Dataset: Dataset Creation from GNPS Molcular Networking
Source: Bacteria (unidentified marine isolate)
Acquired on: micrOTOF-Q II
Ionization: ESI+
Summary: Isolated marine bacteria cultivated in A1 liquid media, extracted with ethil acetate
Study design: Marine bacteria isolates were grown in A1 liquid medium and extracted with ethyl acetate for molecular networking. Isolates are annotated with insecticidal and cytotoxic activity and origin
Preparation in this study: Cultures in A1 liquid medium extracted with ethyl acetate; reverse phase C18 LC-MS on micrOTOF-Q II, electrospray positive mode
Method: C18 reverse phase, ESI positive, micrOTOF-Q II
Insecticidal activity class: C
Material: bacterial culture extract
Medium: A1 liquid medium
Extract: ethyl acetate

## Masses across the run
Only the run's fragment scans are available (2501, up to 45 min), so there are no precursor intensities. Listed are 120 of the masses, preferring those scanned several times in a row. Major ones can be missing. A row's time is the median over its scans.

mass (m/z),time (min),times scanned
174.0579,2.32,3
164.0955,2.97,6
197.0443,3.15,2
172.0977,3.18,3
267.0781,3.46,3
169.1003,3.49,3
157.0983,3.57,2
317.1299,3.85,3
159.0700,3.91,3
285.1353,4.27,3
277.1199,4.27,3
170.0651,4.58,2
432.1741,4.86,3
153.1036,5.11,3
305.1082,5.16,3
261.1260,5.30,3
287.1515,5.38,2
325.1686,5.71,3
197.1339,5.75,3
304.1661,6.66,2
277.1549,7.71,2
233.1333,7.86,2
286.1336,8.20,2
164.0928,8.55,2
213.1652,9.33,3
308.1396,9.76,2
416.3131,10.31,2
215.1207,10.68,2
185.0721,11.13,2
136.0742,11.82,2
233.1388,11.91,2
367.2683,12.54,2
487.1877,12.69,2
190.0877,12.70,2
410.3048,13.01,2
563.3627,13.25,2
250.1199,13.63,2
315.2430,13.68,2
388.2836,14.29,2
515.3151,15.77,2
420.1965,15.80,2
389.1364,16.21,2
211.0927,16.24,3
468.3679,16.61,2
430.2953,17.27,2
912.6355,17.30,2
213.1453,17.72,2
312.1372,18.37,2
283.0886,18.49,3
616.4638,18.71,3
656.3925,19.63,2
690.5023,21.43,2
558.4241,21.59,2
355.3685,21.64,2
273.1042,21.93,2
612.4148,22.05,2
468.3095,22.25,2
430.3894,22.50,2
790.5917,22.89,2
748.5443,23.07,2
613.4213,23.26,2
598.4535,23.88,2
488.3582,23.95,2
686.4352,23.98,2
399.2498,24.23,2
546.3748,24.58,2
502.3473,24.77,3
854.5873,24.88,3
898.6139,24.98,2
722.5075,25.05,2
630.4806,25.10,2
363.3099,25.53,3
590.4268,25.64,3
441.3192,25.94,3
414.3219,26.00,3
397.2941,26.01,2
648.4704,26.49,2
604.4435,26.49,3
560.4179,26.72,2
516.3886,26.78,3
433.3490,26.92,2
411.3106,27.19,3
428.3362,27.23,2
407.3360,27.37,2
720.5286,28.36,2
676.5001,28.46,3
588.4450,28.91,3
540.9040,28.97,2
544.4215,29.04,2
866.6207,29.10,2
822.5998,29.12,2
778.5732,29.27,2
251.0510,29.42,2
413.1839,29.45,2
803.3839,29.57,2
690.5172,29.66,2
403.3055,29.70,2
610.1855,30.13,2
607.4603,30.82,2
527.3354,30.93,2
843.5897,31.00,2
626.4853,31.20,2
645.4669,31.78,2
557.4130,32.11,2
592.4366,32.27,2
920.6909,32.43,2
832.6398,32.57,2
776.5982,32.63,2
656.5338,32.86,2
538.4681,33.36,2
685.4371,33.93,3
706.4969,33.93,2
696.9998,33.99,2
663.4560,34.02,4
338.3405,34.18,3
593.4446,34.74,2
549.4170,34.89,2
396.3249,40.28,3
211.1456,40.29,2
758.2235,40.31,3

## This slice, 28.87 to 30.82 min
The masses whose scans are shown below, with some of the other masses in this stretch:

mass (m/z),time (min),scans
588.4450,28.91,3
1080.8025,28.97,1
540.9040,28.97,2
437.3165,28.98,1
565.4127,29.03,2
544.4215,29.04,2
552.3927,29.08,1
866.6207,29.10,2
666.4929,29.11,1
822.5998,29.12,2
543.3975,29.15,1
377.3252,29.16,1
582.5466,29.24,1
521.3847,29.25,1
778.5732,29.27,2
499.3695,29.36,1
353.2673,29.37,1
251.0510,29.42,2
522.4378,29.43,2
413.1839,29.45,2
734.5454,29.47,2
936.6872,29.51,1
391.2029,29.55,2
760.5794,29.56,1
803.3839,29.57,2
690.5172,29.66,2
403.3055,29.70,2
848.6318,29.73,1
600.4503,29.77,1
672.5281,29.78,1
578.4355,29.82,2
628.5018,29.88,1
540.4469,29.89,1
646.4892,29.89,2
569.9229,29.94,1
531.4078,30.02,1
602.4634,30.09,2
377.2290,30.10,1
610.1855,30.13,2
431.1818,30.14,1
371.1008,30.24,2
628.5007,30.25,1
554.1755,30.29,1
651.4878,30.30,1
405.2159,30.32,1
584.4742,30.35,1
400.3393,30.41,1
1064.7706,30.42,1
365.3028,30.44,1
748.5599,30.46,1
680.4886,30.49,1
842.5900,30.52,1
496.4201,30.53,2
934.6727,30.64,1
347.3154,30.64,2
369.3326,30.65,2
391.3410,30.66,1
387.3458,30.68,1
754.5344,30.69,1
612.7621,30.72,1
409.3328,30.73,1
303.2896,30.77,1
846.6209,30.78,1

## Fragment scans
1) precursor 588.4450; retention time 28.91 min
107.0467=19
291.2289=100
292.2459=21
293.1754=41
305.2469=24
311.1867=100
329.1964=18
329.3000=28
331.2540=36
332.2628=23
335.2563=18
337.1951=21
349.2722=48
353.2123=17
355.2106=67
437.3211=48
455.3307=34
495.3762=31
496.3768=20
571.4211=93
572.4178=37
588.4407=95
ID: Tentative composition C32H62NO8+. A better scan would help confirm this.
Peak assignments: 291.2289 C19H31O2+; 292.2459 C15H34NO4+; 293.1754 C17H25O4+; 305.2469 C20H33O2+; 329.1964 C17H29O6+; 329.3000 C20H41O3+; 353.2123 C16H33O8+; 455.3307 C26H47O6+; 496.3768 C25H54NO8+ (loss of C7H8); 571.4211 C32H59O8+ (loss of NH3); 572.4178 C31H58NO8+ (loss of CH4); 588.4407 C32H62NO8+ precursor

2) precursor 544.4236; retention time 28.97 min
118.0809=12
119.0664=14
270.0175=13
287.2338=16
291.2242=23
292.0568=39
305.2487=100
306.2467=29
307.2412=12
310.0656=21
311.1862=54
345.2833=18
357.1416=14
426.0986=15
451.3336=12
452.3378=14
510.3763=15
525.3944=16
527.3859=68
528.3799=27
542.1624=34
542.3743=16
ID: Tentative composition C30H58NO7+. A better scan would help confirm this. Much of the strong signal is not assigned to this ion.

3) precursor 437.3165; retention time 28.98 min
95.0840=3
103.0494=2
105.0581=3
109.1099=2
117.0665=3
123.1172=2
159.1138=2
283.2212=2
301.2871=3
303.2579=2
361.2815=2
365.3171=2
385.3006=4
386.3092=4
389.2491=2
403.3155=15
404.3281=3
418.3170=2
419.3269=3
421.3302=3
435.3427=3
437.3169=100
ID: Low-mass fragments fit 123.1172 C9H15+.

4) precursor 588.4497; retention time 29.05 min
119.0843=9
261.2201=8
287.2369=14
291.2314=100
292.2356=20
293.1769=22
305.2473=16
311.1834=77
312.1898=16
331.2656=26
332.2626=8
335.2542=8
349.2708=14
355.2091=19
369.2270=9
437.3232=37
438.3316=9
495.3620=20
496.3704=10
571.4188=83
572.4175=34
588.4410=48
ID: Tentative composition C32H62NO8+.
Peak assignments: 119.0843 C9H11+; 261.2201 C18H29O+; 287.2369 C20H31O+; 291.2314 C19H31O2+; 305.2473 C20H33O2+; 311.1834 C17H27O5+; 495.3620 C29H51O6+; 571.4188 C32H59O8+ (loss of NH3); 572.4175 C31H58NO8+ (loss of CH4); 588.4410 C32H62NO8+ precursor

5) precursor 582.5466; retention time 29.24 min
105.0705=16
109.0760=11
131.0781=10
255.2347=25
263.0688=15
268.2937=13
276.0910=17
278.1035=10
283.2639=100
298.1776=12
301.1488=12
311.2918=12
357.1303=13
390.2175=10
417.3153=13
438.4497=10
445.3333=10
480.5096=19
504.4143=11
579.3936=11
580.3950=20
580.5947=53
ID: Tentative composition C36H72NO4+.

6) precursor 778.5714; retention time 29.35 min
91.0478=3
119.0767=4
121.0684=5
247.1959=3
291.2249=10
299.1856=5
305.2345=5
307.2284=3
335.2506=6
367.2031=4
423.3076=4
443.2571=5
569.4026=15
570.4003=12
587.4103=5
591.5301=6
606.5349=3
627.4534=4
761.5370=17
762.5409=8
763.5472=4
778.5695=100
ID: Losses from the precursor: NH3 to 761.5370.

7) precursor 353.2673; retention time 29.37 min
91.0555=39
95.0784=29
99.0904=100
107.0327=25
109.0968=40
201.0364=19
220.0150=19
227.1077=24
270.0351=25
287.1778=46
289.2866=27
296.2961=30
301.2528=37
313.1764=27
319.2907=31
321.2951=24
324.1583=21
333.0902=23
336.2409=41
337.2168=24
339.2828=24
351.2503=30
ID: Losses from the precursor: NH3 to 336.2409. Low-mass fragments fit 99.0904 C5H11N2+.

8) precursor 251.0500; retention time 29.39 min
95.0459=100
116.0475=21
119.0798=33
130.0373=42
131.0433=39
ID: Tentative formulas, best first: C11H11N2O3S+ 0.26.

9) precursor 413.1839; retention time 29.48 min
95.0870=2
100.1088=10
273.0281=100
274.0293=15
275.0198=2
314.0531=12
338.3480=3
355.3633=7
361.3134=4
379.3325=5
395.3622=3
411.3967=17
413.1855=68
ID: [M+Na]+ of C22H31O4P; best candidate, uncertain: Isodecyl diphenyl phosphate, CC(C)CCCCCCCOP(=O)(Oc1ccccc1)Oc1ccccc1.
Peak assignments: 273.0281 C12H11NaO4P+; 413.1855 C22H31NaO4P+ precursor
Possible structures for C22H31O4P [M+Na]+ (probability): Isodecyl diphenyl phosphate, CC(C)CCCCCCCOP(=O)(Oc1ccccc1)Oc1ccccc1 0.60; none of these 0.40

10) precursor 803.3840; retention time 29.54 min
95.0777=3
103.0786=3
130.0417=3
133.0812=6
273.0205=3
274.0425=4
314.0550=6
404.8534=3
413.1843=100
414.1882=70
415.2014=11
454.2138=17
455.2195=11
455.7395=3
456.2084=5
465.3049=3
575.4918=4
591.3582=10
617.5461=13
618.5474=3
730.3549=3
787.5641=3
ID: C44H62NaO8P2+; most likely C22H31O4P as [2M+Na]+. No structure assigned. This ion alone may not settle the call.

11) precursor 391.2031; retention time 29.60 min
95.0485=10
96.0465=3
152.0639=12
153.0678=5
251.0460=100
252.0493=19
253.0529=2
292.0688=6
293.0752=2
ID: Elutes with scan 10, and together they fit one molecule, C22H31O4P, as [2M+Na]+ there and [M+H]+ here. [M+H]+ of C22H31O4P; best candidate, uncertain: Isodecyl diphenyl phosphate, CC(C)CCCCCCCOP(=O)(Oc1ccccc1)Oc1ccccc1. A better scan would help confirm this.
Peak assignments: 95.0485 C6H7O+; 251.0460 C12H12O4P+
Possible structures for C22H31O4P [M+H]+ (probability): Isodecyl diphenyl phosphate, CC(C)CCCCCCCOP(=O)(Oc1ccccc1)Oc1ccccc1 0.53; 3,7-dimethyloctyl diphenyl phosphate, CC(C)CCCC(C)CCOP(=O)(Oc1ccccc1)Oc1ccccc1 0.08; decyl diphenyl phosphate, CCCCCCCCCCOP(=O)(Oc1ccccc1)Oc1ccccc1 0.04; none of these 0.35

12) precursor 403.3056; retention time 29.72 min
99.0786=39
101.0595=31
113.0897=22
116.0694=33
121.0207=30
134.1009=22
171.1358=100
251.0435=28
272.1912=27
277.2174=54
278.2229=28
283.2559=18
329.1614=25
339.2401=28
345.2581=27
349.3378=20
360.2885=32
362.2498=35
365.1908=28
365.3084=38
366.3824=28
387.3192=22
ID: Tentative composition C22H43O6+. This ion alone may not settle the call. Much of the strong signal is not assigned to this ion.

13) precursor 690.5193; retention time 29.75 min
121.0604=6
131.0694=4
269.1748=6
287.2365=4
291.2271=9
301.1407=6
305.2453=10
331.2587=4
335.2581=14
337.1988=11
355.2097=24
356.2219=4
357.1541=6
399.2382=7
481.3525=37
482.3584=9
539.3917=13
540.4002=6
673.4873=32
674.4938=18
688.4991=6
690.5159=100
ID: Tentative composition C37H72NO10+.
Peak assignments: 131.0694 C6H11O3+; 269.1748 C15H25O4+; 287.2365 C20H31O+; 291.2271 C19H31O2+; 301.1407 C18H21O4+; 305.2453 C20H33O2+; 331.2587 C22H35O2+; 335.2581 C21H35O3+; 337.1988 C19H29O5+; 355.2097 C19H31O6+; 356.2219 C22H30NO3+; 357.1541 C17H25O8+; 673.4873 C37H69O10+ (loss of NH3); 690.5159 C37H72NO10+ precursor

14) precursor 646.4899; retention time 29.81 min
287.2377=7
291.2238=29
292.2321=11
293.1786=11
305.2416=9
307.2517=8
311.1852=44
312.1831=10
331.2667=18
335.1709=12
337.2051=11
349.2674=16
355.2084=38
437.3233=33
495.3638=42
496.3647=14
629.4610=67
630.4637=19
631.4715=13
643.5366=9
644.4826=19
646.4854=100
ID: Tentative composition C35H68NO9+.
Peak assignments: 287.2377 C20H31O+; 311.1852 C17H27O5+; 355.2084 C19H31O6+; 629.4610 C35H65O9+ (loss of NH3)

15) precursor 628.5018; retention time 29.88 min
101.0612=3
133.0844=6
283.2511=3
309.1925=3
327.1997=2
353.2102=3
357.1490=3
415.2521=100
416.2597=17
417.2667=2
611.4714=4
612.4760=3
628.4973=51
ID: C32H70NO10+; most likely C32H66O10 as [M+NH4]+. No structure assigned.
Peak assignments: 133.0844 C6H13O3+; 415.2521 C18H39O10+; 611.4714 C32H67O10+ (loss of NH3); 628.4973 C32H70NO10+ precursor
Possible structures for C32H66O10 [M+NH4]+ (probability): CCCCCCCCCCCCCCOCCOCCOCCOCCOCCOCCOCCOCCOCCO 0.39; CCCCCCCCCCCCC(C)OCCOCCOCCOCCOCCOCCOCCOCCOCCO (in silico) 0.04; none of these 0.57

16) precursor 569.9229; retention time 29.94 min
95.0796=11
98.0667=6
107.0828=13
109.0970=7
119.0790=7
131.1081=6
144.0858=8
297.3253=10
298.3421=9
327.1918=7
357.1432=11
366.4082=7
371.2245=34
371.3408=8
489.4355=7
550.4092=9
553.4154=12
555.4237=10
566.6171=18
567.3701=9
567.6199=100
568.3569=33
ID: Low-mass fragments fit 119.0790 C4H11N2O2+.

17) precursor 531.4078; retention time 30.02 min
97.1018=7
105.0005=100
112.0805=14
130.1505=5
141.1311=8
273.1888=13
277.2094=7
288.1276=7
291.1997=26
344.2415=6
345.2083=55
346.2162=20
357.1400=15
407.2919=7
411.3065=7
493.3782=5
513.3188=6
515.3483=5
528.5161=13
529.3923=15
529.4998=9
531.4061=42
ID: [M+H]+ of C30H58O5S; a weak lead is CCCCCCCCCCCCOC(=O)CCSCCC(=O)OCCCCCCC(O)CCCCC or something close to it.
Peak assignments: 97.1018 C7H13+; 105.0005 C3H5O2S+; 273.1888 C15H29O2S+; 291.1997 C15H31O3S+; 345.2083 C18H33O4S+; 411.3065 C24H43O5+; 531.4061 C30H59O5S+ precursor

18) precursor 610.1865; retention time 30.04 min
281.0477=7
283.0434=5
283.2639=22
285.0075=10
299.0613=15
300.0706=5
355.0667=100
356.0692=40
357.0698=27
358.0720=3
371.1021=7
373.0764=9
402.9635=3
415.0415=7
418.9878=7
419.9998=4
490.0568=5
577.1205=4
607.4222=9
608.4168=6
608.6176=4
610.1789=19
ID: Likely siloxane background ion. A better scan would help confirm this.

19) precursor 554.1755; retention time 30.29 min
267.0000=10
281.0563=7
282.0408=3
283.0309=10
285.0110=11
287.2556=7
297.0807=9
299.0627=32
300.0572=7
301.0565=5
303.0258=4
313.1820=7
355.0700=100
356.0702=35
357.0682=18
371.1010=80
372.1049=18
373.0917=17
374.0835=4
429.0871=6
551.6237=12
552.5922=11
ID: Likely siloxane background ion.

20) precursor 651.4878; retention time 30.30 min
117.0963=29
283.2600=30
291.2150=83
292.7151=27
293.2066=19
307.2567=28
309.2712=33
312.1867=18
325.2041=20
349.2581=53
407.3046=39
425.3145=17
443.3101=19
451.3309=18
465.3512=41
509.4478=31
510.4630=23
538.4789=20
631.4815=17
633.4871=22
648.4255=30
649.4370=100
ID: Losses from the precursor: HF to 631.4815, C2H8NO4P to 510.4630.

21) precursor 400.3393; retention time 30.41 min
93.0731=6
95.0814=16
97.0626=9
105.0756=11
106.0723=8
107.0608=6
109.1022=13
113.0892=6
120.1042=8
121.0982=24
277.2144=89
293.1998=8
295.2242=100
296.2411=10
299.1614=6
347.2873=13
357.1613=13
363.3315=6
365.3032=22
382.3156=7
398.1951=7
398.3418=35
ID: Losses from the precursor: H2O + NH3 to 365.3032. Low-mass fragments fit 109.1022 C8H13+.

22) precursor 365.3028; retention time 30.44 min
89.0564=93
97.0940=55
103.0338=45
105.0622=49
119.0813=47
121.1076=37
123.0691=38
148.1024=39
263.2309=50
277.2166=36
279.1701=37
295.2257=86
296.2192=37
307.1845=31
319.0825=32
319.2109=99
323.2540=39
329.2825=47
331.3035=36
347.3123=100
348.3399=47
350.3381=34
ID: Losses from the precursor: 2 H2O to 329.2825, C3H6 to 323.2540.

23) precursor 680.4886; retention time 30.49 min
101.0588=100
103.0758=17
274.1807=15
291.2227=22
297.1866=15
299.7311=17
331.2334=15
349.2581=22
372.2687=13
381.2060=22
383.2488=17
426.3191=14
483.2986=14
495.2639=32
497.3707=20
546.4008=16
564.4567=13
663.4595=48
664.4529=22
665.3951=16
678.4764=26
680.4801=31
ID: Losses from the precursor: NH3 to 663.4595. Tentative formulas, best first: C37H71NNaO6S+ 0.09.

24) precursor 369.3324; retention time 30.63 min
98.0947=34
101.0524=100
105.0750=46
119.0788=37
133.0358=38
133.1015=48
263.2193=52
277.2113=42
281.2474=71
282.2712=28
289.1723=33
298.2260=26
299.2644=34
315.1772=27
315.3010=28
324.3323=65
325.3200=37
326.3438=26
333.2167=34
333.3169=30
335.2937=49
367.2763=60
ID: Losses from the precursor: 3 H2O to 315.3010. Low-mass fragments fit 98.0947 C6H12N+.

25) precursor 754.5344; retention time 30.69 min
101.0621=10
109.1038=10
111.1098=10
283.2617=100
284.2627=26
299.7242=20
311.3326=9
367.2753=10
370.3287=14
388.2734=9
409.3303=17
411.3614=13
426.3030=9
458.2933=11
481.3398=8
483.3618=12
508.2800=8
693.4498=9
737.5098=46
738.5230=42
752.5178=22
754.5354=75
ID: Losses from the precursor: NH3 to 737.5098. Tentative formulas, best first: C44H72N3O7+ 0.16.

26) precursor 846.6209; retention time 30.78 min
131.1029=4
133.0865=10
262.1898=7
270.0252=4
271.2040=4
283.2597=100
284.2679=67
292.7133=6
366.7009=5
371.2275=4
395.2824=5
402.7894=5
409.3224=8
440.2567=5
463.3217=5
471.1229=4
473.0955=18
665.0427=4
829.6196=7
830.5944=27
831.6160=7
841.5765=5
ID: Tentative composition C46H89NO10P+.
Peak assignments: 271.2040 C19H27O+; 283.2597 C18H35O2+; 830.5944 C45H85NO10P+ (loss of CH4)

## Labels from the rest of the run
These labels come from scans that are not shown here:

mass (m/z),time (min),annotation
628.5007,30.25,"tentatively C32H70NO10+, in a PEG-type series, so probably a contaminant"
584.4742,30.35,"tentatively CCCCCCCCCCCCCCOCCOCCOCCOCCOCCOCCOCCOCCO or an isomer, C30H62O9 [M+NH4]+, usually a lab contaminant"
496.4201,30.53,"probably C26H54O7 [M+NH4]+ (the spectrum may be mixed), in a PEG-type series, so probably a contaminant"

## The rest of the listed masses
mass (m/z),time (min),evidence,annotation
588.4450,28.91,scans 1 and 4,tentatively C32H62NO8+
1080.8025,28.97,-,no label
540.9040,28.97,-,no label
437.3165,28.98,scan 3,no label
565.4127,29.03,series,"likely an ethoxylated polymer, one of a series 44.026 Da apart in neutral mass"
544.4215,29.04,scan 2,tentatively C30H58NO7+ (the spectrum may be mixed)
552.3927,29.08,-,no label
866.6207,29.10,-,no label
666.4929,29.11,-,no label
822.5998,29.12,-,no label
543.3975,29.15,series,"likely an ethoxylated polymer, one of a series 44.026 Da apart in neutral mass"
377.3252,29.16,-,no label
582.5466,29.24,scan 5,tentatively C36H72NO4+
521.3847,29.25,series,"likely an ethoxylated polymer, one of a series 44.026 Da apart in neutral mass"
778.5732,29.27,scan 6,no label
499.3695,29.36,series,"likely an ethoxylated polymer, one of a series 44.026 Da apart in neutral mass"
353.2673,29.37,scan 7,no label
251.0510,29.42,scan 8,no label
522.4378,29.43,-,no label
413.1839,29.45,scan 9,"tentatively Isodecyl diphenyl phosphate, C22H31O4P [M+Na]+, usually a lab contaminant"
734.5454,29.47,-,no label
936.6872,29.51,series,"likely an ethoxylated polymer, one of a series 44.026 Da apart in neutral mass"
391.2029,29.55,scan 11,"tentatively Isodecyl diphenyl phosphate, C22H31O4P [M+H]+, usually a lab contaminant"
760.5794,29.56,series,"likely an ethoxylated polymer, one of a series 44.026 Da apart in neutral mass"
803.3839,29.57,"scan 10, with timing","probably [2M+Na]+ of the molecule that gives 391.2029 (tentatively Isodecyl diphenyl phosphate), usually a lab contaminant"
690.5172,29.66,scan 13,tentatively C37H72NO10+
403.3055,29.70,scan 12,tentatively C22H43O6+ (the spectrum may be mixed)
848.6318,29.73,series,"likely an ethoxylated polymer, one of a series 44.026 Da apart in neutral mass"
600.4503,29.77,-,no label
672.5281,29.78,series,"likely an ethoxylated polymer, one of a series 44.026 Da apart in neutral mass"
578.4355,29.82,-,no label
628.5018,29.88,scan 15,probably C32H66O10 [M+NH4]+
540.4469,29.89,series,"likely an ethoxylated polymer, one of a series 44.026 Da apart in neutral mass"
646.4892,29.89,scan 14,tentatively C35H68NO9+
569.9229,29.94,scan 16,no label
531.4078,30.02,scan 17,"tentatively CCCCCCCCCCCCOC(=O)CCSCCC(=O)OCCCCCCC(O)CCCCC or an isomer, C30H58O5S [M+H]+, usually a lab contaminant"
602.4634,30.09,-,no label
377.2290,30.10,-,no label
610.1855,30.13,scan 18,probably a siloxane background ion
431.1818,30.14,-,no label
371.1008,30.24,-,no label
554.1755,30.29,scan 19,probably a siloxane background ion
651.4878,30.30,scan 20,no label
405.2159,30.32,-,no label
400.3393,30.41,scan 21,no label
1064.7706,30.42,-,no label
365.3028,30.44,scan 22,no label
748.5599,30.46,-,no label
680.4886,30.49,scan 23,no label
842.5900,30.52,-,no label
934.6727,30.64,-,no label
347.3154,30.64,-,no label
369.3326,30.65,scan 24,no label
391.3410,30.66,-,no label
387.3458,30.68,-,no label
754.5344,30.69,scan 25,no label
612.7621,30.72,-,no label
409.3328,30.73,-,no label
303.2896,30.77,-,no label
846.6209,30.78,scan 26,tentatively C46H89NO10P+

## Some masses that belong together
- At 29.55 min, 2 masses probably come from one molecule, tentatively Isodecyl diphenyl phosphate (C22H31O4P), usually a lab contaminant: 391.2029 [M+H]+ and 803.3839 [2M+Na]+.